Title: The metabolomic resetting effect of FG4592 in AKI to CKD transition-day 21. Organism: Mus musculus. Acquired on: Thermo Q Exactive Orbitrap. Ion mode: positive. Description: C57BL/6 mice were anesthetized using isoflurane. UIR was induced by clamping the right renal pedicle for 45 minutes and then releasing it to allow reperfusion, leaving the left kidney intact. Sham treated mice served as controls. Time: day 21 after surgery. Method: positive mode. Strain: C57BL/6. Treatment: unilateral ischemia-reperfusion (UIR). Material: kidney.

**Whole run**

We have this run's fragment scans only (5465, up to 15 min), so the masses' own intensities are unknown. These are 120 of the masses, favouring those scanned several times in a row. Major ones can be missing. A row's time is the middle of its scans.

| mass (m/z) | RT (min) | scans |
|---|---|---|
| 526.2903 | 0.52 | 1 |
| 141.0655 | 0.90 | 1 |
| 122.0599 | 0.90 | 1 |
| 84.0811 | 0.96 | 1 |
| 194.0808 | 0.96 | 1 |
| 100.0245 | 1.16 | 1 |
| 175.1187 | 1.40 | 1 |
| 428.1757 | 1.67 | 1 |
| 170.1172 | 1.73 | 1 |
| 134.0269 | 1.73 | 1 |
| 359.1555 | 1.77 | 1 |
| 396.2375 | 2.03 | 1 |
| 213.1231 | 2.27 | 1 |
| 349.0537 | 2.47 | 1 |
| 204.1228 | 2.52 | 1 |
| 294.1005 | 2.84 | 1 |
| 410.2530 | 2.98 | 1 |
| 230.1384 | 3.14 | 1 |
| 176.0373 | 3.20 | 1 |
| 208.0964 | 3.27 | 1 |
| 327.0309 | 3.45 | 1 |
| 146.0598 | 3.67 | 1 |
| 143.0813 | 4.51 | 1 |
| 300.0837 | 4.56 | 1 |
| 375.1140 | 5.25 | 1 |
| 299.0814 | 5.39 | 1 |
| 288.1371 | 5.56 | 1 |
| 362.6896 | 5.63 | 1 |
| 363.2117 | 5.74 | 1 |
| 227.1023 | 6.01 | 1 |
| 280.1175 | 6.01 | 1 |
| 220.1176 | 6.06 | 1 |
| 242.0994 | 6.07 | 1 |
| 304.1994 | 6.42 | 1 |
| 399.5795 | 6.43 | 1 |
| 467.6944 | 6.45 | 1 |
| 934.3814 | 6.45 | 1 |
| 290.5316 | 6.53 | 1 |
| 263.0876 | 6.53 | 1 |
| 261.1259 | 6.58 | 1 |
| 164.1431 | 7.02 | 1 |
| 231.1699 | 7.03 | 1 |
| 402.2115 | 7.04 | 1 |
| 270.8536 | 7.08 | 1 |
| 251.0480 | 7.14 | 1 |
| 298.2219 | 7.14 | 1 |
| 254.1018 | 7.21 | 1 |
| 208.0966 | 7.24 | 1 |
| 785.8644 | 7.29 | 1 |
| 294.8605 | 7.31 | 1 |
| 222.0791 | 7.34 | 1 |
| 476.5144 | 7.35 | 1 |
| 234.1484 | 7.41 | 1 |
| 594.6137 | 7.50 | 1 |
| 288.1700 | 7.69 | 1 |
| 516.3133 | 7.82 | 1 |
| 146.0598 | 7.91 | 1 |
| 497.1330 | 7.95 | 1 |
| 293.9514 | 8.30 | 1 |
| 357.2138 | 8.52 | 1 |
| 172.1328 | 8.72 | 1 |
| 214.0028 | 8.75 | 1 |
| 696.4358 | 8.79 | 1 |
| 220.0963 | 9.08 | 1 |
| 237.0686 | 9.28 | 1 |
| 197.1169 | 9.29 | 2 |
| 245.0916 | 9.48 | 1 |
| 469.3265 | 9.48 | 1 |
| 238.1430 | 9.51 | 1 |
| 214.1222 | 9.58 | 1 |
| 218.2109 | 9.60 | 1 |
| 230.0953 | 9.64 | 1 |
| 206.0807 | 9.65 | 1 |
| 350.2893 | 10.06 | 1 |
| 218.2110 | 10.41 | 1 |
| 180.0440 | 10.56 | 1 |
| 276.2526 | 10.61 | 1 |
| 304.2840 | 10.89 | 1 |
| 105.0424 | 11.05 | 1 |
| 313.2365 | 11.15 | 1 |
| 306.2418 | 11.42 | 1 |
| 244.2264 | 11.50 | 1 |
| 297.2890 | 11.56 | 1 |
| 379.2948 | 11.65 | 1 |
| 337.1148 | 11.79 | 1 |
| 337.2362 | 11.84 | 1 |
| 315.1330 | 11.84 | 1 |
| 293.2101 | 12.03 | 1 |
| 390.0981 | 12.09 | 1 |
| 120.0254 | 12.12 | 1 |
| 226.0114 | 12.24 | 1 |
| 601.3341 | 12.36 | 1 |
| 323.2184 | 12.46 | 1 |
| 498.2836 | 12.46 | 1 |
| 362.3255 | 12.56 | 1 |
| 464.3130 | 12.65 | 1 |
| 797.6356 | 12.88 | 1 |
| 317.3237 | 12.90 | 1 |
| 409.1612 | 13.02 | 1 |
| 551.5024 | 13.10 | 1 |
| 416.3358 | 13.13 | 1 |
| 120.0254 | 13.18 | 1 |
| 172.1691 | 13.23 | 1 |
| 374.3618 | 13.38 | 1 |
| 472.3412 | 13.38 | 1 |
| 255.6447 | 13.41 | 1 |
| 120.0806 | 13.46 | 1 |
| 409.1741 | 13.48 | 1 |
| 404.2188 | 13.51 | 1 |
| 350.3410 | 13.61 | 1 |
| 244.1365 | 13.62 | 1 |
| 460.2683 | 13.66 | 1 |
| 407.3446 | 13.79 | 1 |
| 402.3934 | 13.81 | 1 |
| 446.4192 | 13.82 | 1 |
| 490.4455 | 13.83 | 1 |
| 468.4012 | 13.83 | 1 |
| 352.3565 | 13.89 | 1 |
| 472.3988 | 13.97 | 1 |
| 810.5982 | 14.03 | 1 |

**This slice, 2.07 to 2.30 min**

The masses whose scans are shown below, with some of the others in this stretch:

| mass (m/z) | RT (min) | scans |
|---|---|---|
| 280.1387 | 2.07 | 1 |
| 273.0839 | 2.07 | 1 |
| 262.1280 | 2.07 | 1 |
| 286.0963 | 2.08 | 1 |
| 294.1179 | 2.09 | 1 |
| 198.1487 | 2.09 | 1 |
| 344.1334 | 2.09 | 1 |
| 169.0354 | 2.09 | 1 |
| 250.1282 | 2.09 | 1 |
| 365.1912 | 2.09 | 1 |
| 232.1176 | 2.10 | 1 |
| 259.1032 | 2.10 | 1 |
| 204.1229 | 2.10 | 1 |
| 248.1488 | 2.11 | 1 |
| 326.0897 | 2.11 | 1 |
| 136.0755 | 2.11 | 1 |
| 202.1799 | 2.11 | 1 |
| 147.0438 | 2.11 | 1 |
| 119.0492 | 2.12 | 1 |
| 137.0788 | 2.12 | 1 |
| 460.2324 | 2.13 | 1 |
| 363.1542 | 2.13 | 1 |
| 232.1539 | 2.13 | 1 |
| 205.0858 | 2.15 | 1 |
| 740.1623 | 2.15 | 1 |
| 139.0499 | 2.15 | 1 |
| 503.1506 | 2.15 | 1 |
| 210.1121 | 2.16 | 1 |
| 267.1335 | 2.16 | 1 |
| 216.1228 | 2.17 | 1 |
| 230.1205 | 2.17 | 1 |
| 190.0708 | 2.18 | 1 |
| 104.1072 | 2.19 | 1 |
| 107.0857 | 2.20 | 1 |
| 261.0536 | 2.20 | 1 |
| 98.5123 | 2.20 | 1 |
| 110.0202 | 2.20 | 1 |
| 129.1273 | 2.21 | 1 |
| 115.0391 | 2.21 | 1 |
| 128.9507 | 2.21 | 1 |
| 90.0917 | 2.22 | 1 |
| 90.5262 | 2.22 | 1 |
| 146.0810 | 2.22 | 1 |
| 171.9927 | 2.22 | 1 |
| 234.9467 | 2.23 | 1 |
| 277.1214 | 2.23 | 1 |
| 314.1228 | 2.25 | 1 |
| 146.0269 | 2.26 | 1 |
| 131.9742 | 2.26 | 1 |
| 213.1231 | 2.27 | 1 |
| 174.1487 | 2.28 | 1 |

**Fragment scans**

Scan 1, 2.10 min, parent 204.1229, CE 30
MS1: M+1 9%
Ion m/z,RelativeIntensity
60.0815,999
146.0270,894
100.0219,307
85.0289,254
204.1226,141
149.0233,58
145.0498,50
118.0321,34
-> Composition C9H18NO4+; not identified further.
Annotated peaks:
- m/z 204.1226 C9H18NO4+ (precursor)
- m/z 145.0498 C6H9O4+ (loss of C3H9N)
- m/z 85.0289 C4H5O2+
- m/z 60.0815 C3H10N+

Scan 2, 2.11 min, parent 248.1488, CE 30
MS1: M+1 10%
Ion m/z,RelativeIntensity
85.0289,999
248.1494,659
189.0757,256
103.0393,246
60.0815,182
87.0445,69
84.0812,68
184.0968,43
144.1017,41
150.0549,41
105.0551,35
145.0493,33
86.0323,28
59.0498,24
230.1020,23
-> [M+H]+ of CAR 4:0;O, C11H21NO5; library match, given at the level the spectrum supports. Compound class: acylcarnitine.
Annotated peaks:
- m/z 248.1494 C11H22NO5+ (precursor)
- m/z 189.0757 C8H13O5+ (loss of C3H9N)
- m/z 144.1017 C7H14NO2+
- m/z 103.0393 C4H7O3+
- m/z 85.0289 C4H5O2+
- m/z 60.0815 C3H10N+

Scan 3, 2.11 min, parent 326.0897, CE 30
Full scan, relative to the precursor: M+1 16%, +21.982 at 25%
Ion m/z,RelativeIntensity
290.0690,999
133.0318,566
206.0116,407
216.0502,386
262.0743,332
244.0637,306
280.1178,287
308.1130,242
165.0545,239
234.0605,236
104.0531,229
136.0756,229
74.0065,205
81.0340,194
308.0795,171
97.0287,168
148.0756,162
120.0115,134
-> Tentative composition C11H20NO8S+.
Annotated peaks:
- m/z 308.0795 C11H18NO7S+ (loss of H2O)
- m/z 290.0690 C11H16NO6S+ (loss of 2 H2O)
- m/z 262.0743 C10H16NO5S+ (loss of CH2O2 + H2O)
- m/z 244.0637 C10H14NO4S+
- m/z 234.0605 C8H12NO7+ (loss of C3H8OS)
- m/z 216.0502 C8H10NO6+
- m/z 206.0116 C6H8NO5S+
- m/z 165.0545 C9H9O3+
- m/z 148.0756 C9H10NO+
- m/z 136.0756 C8H10NO+
- m/z 133.0318 C5H9O2S+
- m/z 120.0115 C3H6NO2S+
- m/z 104.0531 C4H10NS+
- m/z 97.0287 C5H5O2+
- m/z 81.0340 C5H5O+
- m/z 74.0065 C2H4NS+
Possible structures for C11H19NO8S [M+H]+ (probability):
- CSCCC(NC(=O)C(O)C(O)C(O)C(O)C=O)C(=O)O (in silico), p=7%
- CSCCC(NC(=O)C1OC(O)C(O)C(O)C1O)C(=O)O (in silico), p=3%
- other, p=90%

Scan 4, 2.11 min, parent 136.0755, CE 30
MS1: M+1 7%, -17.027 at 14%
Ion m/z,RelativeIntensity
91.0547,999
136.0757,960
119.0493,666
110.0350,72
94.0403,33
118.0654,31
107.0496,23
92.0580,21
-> Composition C8H10NO+; not identified further. May be an in-source fragment.
Annotated peaks:
- m/z 136.0757 C8H10NO+ (precursor)
- m/z 119.0493 C8H7O+ (loss of NH3)
- m/z 91.0547 C7H7+ (loss of CH3NO)

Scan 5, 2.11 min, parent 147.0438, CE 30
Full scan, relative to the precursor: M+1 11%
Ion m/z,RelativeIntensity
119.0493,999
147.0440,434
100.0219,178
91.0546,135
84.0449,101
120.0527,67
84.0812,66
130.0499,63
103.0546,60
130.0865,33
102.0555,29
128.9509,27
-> Composition C9H7O2+; not identified further. This scan alone may not settle the call.
Annotated peaks:
- m/z 147.0440 C9H7O2+ (precursor)
- m/z 119.0493 C8H7O+ (loss of CO)
- m/z 103.0546 C8H7+ (loss of CO2)
- m/z 91.0546 C7H7+ (loss of C2O2)

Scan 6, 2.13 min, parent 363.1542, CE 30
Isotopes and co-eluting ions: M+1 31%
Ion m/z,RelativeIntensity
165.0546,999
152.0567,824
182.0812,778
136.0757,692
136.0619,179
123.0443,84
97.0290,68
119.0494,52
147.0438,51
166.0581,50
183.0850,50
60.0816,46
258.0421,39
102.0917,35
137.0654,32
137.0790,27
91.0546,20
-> Likely Tyrosine, NC(Cc1ccc(O)cc1)C(=O)O (C9H11NO3, [2M+H]+). Likely class: Carboxylic acids and derivatives. This ion alone may not settle the call.
Annotated peaks:
- m/z 182.0812 C9H12NO3+
- m/z 165.0546 C9H9O3+
- m/z 147.0438 C9H7O2+
- m/z 136.0757 C8H10NO+ tyrosine immonium
- m/z 123.0443 C7H7O2+
- m/z 119.0494 C8H7O+
- m/z 97.0290 C5H5O2+
- m/z 60.0816 C3H10N+

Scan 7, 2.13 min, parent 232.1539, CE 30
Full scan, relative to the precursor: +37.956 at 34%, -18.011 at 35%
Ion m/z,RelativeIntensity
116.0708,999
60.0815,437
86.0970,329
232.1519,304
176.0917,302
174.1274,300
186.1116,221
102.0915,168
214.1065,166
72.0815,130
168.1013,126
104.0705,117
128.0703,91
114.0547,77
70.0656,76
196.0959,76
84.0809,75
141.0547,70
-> Composition C11H22NO4+; not identified further. Likely class: Carboxylic acids and derivatives.
Annotated peaks:
- m/z 232.1519 C11H22NO4+ (precursor)
- m/z 176.0917 C7H14NO4+ (loss of C4H8)
- m/z 168.1013 C9H14NO2+
- m/z 128.0703 C6H10NO2+
- m/z 116.0708 C5H10NO2+
- m/z 114.0547 C5H8NO2+
- m/z 104.0705 C4H10NO2+
- m/z 102.0915 C5H12NO+
- m/z 86.0970 C5H12N+
- m/z 84.0809 C5H10N+
- m/z 72.0815 C4H10N+
- m/z 70.0656 C4H8N+
- m/z 60.0815 C3H10N+

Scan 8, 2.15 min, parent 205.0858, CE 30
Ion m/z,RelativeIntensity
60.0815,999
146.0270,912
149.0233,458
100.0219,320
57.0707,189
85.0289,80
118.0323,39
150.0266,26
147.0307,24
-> Composition C12H13O3+; not identified further. This scan alone may not settle the call. Some main peaks are unassigned, so the spectrum may be mixed. The spectrum may be mixed.

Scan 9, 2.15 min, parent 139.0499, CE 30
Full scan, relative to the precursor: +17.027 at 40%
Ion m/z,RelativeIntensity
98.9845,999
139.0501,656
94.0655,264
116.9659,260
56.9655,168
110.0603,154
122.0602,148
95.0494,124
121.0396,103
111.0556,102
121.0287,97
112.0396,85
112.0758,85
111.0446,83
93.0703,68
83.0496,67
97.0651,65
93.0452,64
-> Likely formula C6H6N2O2 ([M+H]+, ion C6H7N2O2+).

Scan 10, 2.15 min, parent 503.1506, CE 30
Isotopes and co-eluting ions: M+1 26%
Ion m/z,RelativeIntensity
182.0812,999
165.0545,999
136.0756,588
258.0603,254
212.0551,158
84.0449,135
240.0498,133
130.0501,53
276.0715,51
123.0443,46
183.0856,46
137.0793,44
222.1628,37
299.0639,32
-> Tentative composition C20H27N2O13+.
Annotated peaks:
- m/z 276.0715 C10H14NO8+
- m/z 258.0603 C10H12NO7+
- m/z 240.0498 C10H10NO6+
- m/z 212.0551 C9H10NO5+
- m/z 182.0812 C9H12NO3+
- m/z 165.0545 C9H9O3+
- m/z 136.0756 C8H10NO+
- m/z 130.0501 C5H8NO3+
- m/z 123.0443 C7H7O2+
- m/z 84.0449 C4H6NO+
Possible structures for C20H26N2O13 [M+H]+ (probability):
- O=C(O)CCC(NC(=O)C(O)C(O)C(O)C(O)C(=O)O)C(=O)NC(Cc1ccc(O)cc1)C(=O)O (in silico), p=13%
- other, p=87%

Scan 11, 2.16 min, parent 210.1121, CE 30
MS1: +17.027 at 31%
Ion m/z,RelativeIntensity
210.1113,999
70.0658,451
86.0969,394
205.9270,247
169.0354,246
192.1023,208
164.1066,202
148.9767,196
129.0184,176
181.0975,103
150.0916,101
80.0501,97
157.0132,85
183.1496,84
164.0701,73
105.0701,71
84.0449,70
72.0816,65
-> Composition C11H16NO3+; not identified further.
Annotated peaks:
- m/z 210.1113 C11H16NO3+ (precursor)
- m/z 192.1023 C11H14NO2+ (loss of H2O)
- m/z 164.1066 C10H14NO+ (loss of CH2O2)
- m/z 164.0701 C9H10NO2+ (loss of C2H6O)
- m/z 150.0916 C9H12NO+ (loss of C2H4O2)
- m/z 105.0701 C8H9+
- m/z 86.0969 C5H12N+
- m/z 84.0449 C4H6NO+
- m/z 80.0501 C5H6N+
- m/z 72.0816 C4H10N+
- m/z 70.0658 C4H8N+

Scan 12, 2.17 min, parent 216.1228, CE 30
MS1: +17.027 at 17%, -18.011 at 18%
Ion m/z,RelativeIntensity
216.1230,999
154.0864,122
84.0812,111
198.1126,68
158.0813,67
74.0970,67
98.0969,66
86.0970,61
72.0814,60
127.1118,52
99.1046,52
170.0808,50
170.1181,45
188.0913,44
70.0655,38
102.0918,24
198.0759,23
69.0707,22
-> Likely formula C10H17NO4 ([M+H]+, ion C10H18NO4+).
Annotated peaks:
- m/z 216.1230 C10H18NO4+ (precursor)
- m/z 198.1126 C10H16NO3+ (loss of H2O)
- m/z 188.0913 C8H14NO4+ (loss of C2H4)
- m/z 170.1181 C9H16NO2+ (loss of CH2O2)
- m/z 170.0808 C8H12NO3+ (loss of C2H6O)
- m/z 158.0813 C7H12NO3+ (loss of C3H6O)
- m/z 154.0864 C8H12NO2+ (loss of C2H6O2)
- m/z 127.1118 C8H15O+ (loss of C2H3NO3)
- m/z 102.0918 C5H12NO+
- m/z 98.0969 C6H12N+
- m/z 86.0970 C5H12N+
- m/z 84.0812 C5H10N+
- m/z 74.0970 C4H12N+
- m/z 72.0814 C4H10N+
- m/z 70.0655 C4H8N+
- m/z 69.0707 C5H9+

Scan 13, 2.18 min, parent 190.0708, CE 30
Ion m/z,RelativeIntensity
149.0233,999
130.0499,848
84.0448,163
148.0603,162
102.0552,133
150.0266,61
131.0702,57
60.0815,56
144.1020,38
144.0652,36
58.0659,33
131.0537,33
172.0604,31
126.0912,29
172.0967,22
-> Composition C7H12NO5+; not identified further. The spectrum may be mixed.
Annotated peaks:
- m/z 148.0603 C5H10NO4+ (loss of C2H2O)
- m/z 131.0702 C6H11O3+ (loss of CHNO2)
- m/z 130.0499 C5H8NO3+ (loss of C2H4O2)
- m/z 102.0552 C4H8NO2+ (loss of C3H4O3)
- m/z 84.0448 C4H6NO+
- m/z 60.0815 C3H10N+

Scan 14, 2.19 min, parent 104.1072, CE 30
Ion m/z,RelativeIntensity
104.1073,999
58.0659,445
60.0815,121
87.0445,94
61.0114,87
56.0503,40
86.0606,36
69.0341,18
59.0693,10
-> Composition C5H14NO+; not identified further. Likely class: Organonitrogen compounds.
Annotated peaks:
- m/z 104.1073 C5H14NO+ (precursor)
- m/z 60.0815 C3H10N+ (loss of C2H4O)
- m/z 58.0659 C3H8N+ (loss of C2H6O)
- m/z 56.0503 C3H6N+

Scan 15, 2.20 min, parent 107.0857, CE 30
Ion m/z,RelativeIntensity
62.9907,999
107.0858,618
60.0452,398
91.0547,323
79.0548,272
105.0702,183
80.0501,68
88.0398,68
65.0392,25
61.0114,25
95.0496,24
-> Composition C8H11+; not identified further. The spectrum may be mixed.

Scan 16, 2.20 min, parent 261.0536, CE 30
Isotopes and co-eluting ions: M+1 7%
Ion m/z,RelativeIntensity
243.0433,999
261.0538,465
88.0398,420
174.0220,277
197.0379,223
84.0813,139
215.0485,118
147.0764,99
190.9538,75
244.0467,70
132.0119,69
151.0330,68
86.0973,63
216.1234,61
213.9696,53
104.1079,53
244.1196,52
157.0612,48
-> Composition C9H13N2O5S+; not identified further. Likely class: Carboxylic acids and derivatives.
Annotated peaks:
- m/z 261.0538 C9H13N2O5S+ (precursor)
- m/z 243.0433 C9H11N2O4S+ (loss of H2O)
- m/z 215.0485 C8H11N2O3S+ (loss of CH2O2)
- m/z 197.0379 C8H9N2O2S+ (loss of CH2O2 + H2O)
- m/z 174.0220 C6H8NO3S+ (loss of C3H5NO2)
- m/z 157.0612 C6H9N2O3+
- m/z 151.0330 C7H7N2S+
- m/z 147.0764 C5H11N2O3+
- m/z 132.0119 C4H6NO2S+
- m/z 88.0398 C3H6NO2+
- m/z 84.0813 C5H10N+

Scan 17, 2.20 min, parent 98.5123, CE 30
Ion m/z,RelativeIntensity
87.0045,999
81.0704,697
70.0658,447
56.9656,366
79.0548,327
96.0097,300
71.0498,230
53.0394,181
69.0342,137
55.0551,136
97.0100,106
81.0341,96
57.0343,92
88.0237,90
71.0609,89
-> No formula scored well. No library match. The spectrum may be mixed.

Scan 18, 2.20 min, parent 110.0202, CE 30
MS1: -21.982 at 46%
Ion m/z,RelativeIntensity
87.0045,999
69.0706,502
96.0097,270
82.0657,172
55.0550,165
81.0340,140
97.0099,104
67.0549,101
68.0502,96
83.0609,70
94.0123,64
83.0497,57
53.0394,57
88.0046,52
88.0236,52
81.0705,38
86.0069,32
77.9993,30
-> No formula scored well. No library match.

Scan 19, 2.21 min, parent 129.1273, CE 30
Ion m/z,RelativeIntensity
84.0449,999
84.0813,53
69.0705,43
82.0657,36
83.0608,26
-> Tentative composition C8H17O+. This ion alone may not settle the call. Some main peaks are unassigned, so the spectrum may be mixed. The spectrum may be mixed.

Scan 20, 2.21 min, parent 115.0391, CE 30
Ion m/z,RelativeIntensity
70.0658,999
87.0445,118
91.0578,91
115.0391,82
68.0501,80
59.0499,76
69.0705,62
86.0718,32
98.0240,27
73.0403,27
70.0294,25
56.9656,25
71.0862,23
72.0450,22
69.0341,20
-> By mass alone: 87.0445 C4H7O2+. No formula scored well. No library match. The spectrum may be mixed.

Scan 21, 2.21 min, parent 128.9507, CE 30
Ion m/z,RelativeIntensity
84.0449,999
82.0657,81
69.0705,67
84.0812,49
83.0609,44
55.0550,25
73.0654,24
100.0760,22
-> No formula scored well. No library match. The spectrum may be mixed.

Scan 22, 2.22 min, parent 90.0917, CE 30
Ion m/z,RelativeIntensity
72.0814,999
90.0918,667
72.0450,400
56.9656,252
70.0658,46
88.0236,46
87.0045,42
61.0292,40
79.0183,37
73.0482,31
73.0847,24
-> Precursor loses H2O to 72.0814. By mass alone: 72.0814 C4H10N+. No formula scored well. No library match. The spectrum may be mixed.

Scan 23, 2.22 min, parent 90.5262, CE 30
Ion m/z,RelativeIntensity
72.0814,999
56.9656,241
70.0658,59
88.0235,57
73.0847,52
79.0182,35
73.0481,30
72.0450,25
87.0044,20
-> No formula scored well. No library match. The spectrum may be mixed.

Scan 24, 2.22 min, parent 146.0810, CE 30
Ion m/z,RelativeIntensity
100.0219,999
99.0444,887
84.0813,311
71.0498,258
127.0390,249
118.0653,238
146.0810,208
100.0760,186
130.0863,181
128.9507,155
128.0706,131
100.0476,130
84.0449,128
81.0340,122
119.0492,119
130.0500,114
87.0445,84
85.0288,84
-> Composition C6H12NO3+; not identified further. The spectrum may be mixed.
Annotated peaks:
- m/z 146.0810 C6H12NO3+ (precursor)
- m/z 130.0500 C5H8NO3+ (loss of CH4)
- m/z 128.0706 C6H10NO2+ (loss of H2O)
- m/z 100.0760 C5H10NO+ (loss of CH2O2)
- m/z 99.0444 C5H7O2+ (loss of CH5NO)
- m/z 87.0445 C4H7O2+ (loss of C2H5NO)
- m/z 85.0288 C4H5O2+ (loss of C2H7NO)
- m/z 84.0813 C5H10N+ (loss of CH2O3)
- m/z 84.0449 C4H6NO+ (loss of C2H6O2)
- m/z 81.0340 C5H5O+
- m/z 71.0498 C4H7O+ (loss of C2H5NO2)

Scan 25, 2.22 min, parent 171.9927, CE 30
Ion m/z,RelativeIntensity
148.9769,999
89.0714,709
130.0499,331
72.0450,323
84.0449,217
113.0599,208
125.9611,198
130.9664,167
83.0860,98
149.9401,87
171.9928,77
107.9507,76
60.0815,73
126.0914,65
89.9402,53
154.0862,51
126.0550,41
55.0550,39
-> Likely inorganic or metal-containing ion. This scan alone may not settle the call. The spectrum may be mixed.

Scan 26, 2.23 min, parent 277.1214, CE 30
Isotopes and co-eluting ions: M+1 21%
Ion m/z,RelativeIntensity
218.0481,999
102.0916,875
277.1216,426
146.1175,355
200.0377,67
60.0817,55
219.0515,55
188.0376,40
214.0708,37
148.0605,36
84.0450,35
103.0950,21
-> Precursor loses C3H9N to 218.0481. By mass alone: 146.1175 C7H16NO2+, 102.0916 C5H12NO+. Candidate ion formulas, none certain: C11H21N2O4S+ 0.36. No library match.

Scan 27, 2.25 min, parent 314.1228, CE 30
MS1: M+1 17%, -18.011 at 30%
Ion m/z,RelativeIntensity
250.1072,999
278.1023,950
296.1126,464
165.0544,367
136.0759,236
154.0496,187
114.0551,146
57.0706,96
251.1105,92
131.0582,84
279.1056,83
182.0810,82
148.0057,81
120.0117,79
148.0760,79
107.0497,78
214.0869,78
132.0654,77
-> Likely formula C14H19NO7 ([M+H]+, ion C14H20NO7+). Likely class: Carboxylic acids and derivatives.
Annotated peaks:
- m/z 296.1126 C14H18NO6+ (loss of H2O)
- m/z 278.1023 C14H16NO5+ (loss of 2 H2O)
- m/z 250.1072 C13H16NO4+ (loss of CH2O2 + H2O)
- m/z 214.0869 C13H12NO2+
- m/z 182.0810 C9H12NO3+
- m/z 165.0544 C9H9O3+
- m/z 154.0496 C7H8NO3+
- m/z 148.0760 C9H10NO+
- m/z 136.0759 C8H10NO+
- m/z 132.0654 C5H10NO3+
- m/z 114.0551 C5H8NO2+
- m/z 107.0497 C7H7O+
- m/z 57.0706 C4H9+
Possible structures for C14H19NO7 [M+H]+ (probability):
- O=C(O)C(Cc1ccc(O)cc1)NCC1(O)OCC(O)C1O (in silico), p=8%
- O=C(O)C(Cc1ccc(O)cc1)NCC(=O)C(O)C(O)CO (in silico), p=4%
- other, p=88%

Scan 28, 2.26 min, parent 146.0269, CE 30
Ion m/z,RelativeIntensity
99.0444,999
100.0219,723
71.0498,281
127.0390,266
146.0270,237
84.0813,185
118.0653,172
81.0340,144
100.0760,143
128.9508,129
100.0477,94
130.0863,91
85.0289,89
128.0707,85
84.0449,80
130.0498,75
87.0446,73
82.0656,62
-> Likely formula C5H7NO2S ([M+H]+, ion C5H8NO2S+). The spectrum may be mixed.
Annotated peaks:
- m/z 146.0270 C5H8NO2S+ (precursor)
- m/z 100.0219 C4H6NS+ (loss of CH2O2)
- m/z 99.0444 C5H7O2+ (loss of HNS)
- m/z 87.0446 C4H7O2+ (loss of CHNS)
- m/z 85.0289 C4H5O2+ (loss of CH3NS)
- m/z 84.0449 C4H6NO+ (loss of CH2OS)
- m/z 82.0656 C5H8N+ (loss of O2S)
- m/z 81.0340 C5H5O+ (loss of H3NOS)
- m/z 71.0498 C4H7O+ (loss of CHNOS)
Possible structures (probability):
- N-acetyl-l-cysteine, CC(=O)NC(CS)C(=O)O as [M+H-H2O]+, p=9%
- 2-(ethynylamino)-3-sulfanylpropanoic acid, C#CNC(CS)C(=O)O as [M+H]+, p=7%
- 2-methylidene-1,3-thiazolidine-4-carboxylic acid, C=C1NC(C(=O)O)CS1 as [M+H]+, p=5%
- 3,6-dihydro-2H-1,4-thiazine-3-carboxylic acid, O=C(O)C1CSCC=N1 as [M+H]+, p=4%
- other, p=75%

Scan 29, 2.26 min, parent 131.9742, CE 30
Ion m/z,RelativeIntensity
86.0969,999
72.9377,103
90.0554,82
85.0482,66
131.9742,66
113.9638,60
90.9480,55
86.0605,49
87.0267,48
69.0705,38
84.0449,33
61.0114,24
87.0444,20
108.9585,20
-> Reads as iron adduct ion (FeC2H6NO2+). This scan alone may not settle the call. The spectrum may be mixed.

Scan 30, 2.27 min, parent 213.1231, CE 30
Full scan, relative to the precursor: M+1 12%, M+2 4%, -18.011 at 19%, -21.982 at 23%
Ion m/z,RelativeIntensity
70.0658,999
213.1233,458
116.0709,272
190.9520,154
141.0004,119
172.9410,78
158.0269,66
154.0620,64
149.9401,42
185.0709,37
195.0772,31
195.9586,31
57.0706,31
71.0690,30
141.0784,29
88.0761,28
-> Likely formula C10H16N2O3 ([M+H]+, ion C10H17N2O3+). Likely class: Carboxylic acids and derivatives.
Annotated peaks:
- m/z 213.1233 C10H17N2O3+ (precursor)
- m/z 116.0709 C5H10NO2+ (loss of C5H7NO)
- m/z 70.0658 C4H8N+
Possible structures for C10H16N2O3 [M+H]+ (probability):
- Pro-Pro, O=C(O)C1CCCN1C(=O)C1CCCN1, p=24%
- 1-(2-aminopent-4-enoyl)pyrrolidine-2-carboxylic acid, C=CCC(N)C(=O)N1CCCC1C(=O)O, p=6%
- other, p=70%

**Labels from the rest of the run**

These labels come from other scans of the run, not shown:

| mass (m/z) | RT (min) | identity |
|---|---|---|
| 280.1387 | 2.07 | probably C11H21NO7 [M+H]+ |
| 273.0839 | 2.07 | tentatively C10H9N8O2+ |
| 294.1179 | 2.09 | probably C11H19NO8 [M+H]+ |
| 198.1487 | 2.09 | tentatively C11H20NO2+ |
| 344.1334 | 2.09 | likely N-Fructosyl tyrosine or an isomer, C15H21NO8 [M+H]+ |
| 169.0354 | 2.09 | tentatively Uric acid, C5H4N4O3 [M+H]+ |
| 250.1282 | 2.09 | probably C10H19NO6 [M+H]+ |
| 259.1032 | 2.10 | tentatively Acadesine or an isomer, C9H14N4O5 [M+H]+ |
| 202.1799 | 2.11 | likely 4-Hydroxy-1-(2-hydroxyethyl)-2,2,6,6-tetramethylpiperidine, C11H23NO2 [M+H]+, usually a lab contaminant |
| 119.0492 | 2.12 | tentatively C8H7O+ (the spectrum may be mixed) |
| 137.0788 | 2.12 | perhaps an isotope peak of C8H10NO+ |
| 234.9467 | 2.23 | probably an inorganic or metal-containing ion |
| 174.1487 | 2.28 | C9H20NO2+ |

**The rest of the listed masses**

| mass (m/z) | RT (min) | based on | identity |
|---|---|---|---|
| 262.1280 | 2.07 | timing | probably [M+H-H2O]+ of the molecule that gives 280.1387 (C11H21NO7) |
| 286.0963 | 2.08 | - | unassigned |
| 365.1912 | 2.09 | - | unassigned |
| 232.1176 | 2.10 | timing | probably [M+H-H2O]+ of the molecule that gives 250.1282 (C10H19NO6) |
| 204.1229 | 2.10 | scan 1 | C9H18NO4+ |
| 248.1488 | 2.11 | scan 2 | putatively CAR 4:0;O, C11H21NO5 [M+H]+ |
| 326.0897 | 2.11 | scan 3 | tentatively C11H20NO8S+ |
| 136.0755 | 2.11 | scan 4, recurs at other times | C8H10NO+ (perhaps background, or a peak's tail) |
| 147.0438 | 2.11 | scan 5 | probably C9H7O2+ |
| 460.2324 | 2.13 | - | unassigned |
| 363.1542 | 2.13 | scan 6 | likely Tyrosine, C9H11NO3 [2M+H]+ |
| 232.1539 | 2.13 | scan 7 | C11H22NO4+ |
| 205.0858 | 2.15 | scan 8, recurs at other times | probably C12H13O3+ (the spectrum may be mixed) (perhaps background, or a peak's tail) |
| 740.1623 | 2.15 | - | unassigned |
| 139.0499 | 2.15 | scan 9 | probably C6H6N2O2 [M+H]+ |
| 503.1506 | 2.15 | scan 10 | tentatively C20H27N2O13+ |
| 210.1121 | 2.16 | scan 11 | C11H16NO3+ |
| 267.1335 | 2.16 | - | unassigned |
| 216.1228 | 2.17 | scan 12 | probably C10H17NO4 [M+H]+ |
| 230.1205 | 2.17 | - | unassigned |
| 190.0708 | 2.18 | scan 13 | C7H12NO5+ (the spectrum may be mixed) |
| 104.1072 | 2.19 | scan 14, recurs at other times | C5H14NO+ (perhaps background, or a peak's tail) |
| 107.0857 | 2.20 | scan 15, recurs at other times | probably C8H11+ (the spectrum may be mixed) (perhaps background, or a peak's tail) |
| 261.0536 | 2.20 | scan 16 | C9H13N2O5S+ |
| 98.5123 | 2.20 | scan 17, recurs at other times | unassigned (perhaps background, or a peak's tail) |
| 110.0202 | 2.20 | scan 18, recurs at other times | unassigned (perhaps background, or a peak's tail) |
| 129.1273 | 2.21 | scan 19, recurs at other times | tentatively C8H17O+ (the spectrum may be mixed) (perhaps background, or a peak's tail) |
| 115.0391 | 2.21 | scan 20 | unassigned |
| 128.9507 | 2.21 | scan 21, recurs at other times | unassigned (perhaps background, or a peak's tail) |
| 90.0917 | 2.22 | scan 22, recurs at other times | unassigned (perhaps background, or a peak's tail) |
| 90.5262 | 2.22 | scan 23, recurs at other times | unassigned (perhaps background, or a peak's tail) |
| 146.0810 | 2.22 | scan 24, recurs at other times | C6H12NO3+ (the spectrum may be mixed) (perhaps background, or a peak's tail) |
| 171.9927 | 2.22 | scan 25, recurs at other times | probably an inorganic or metal-containing ion (perhaps background, or a peak's tail) |
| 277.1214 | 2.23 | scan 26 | unassigned |
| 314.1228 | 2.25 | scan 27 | probably C14H19NO7 [M+H]+ |
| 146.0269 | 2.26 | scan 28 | probably C5H7NO2S [M+H]+ (the spectrum may be mixed) |
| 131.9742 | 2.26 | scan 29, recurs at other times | probably an iron adduct ion (perhaps background, or a peak's tail) |
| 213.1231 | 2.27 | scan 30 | probably C10H16N2O3 [M+H]+ |

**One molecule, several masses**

- At 2.07 min, 2 masses probably come from one molecule, C11H21NO7: 280.1387 [M+H]+ and 262.1280 [M+H-H2O]+.
- At 2.09 min, 2 masses probably come from one molecule, C10H19NO6: 250.1282 [M+H]+ and 232.1176 [M+H-H2O]+.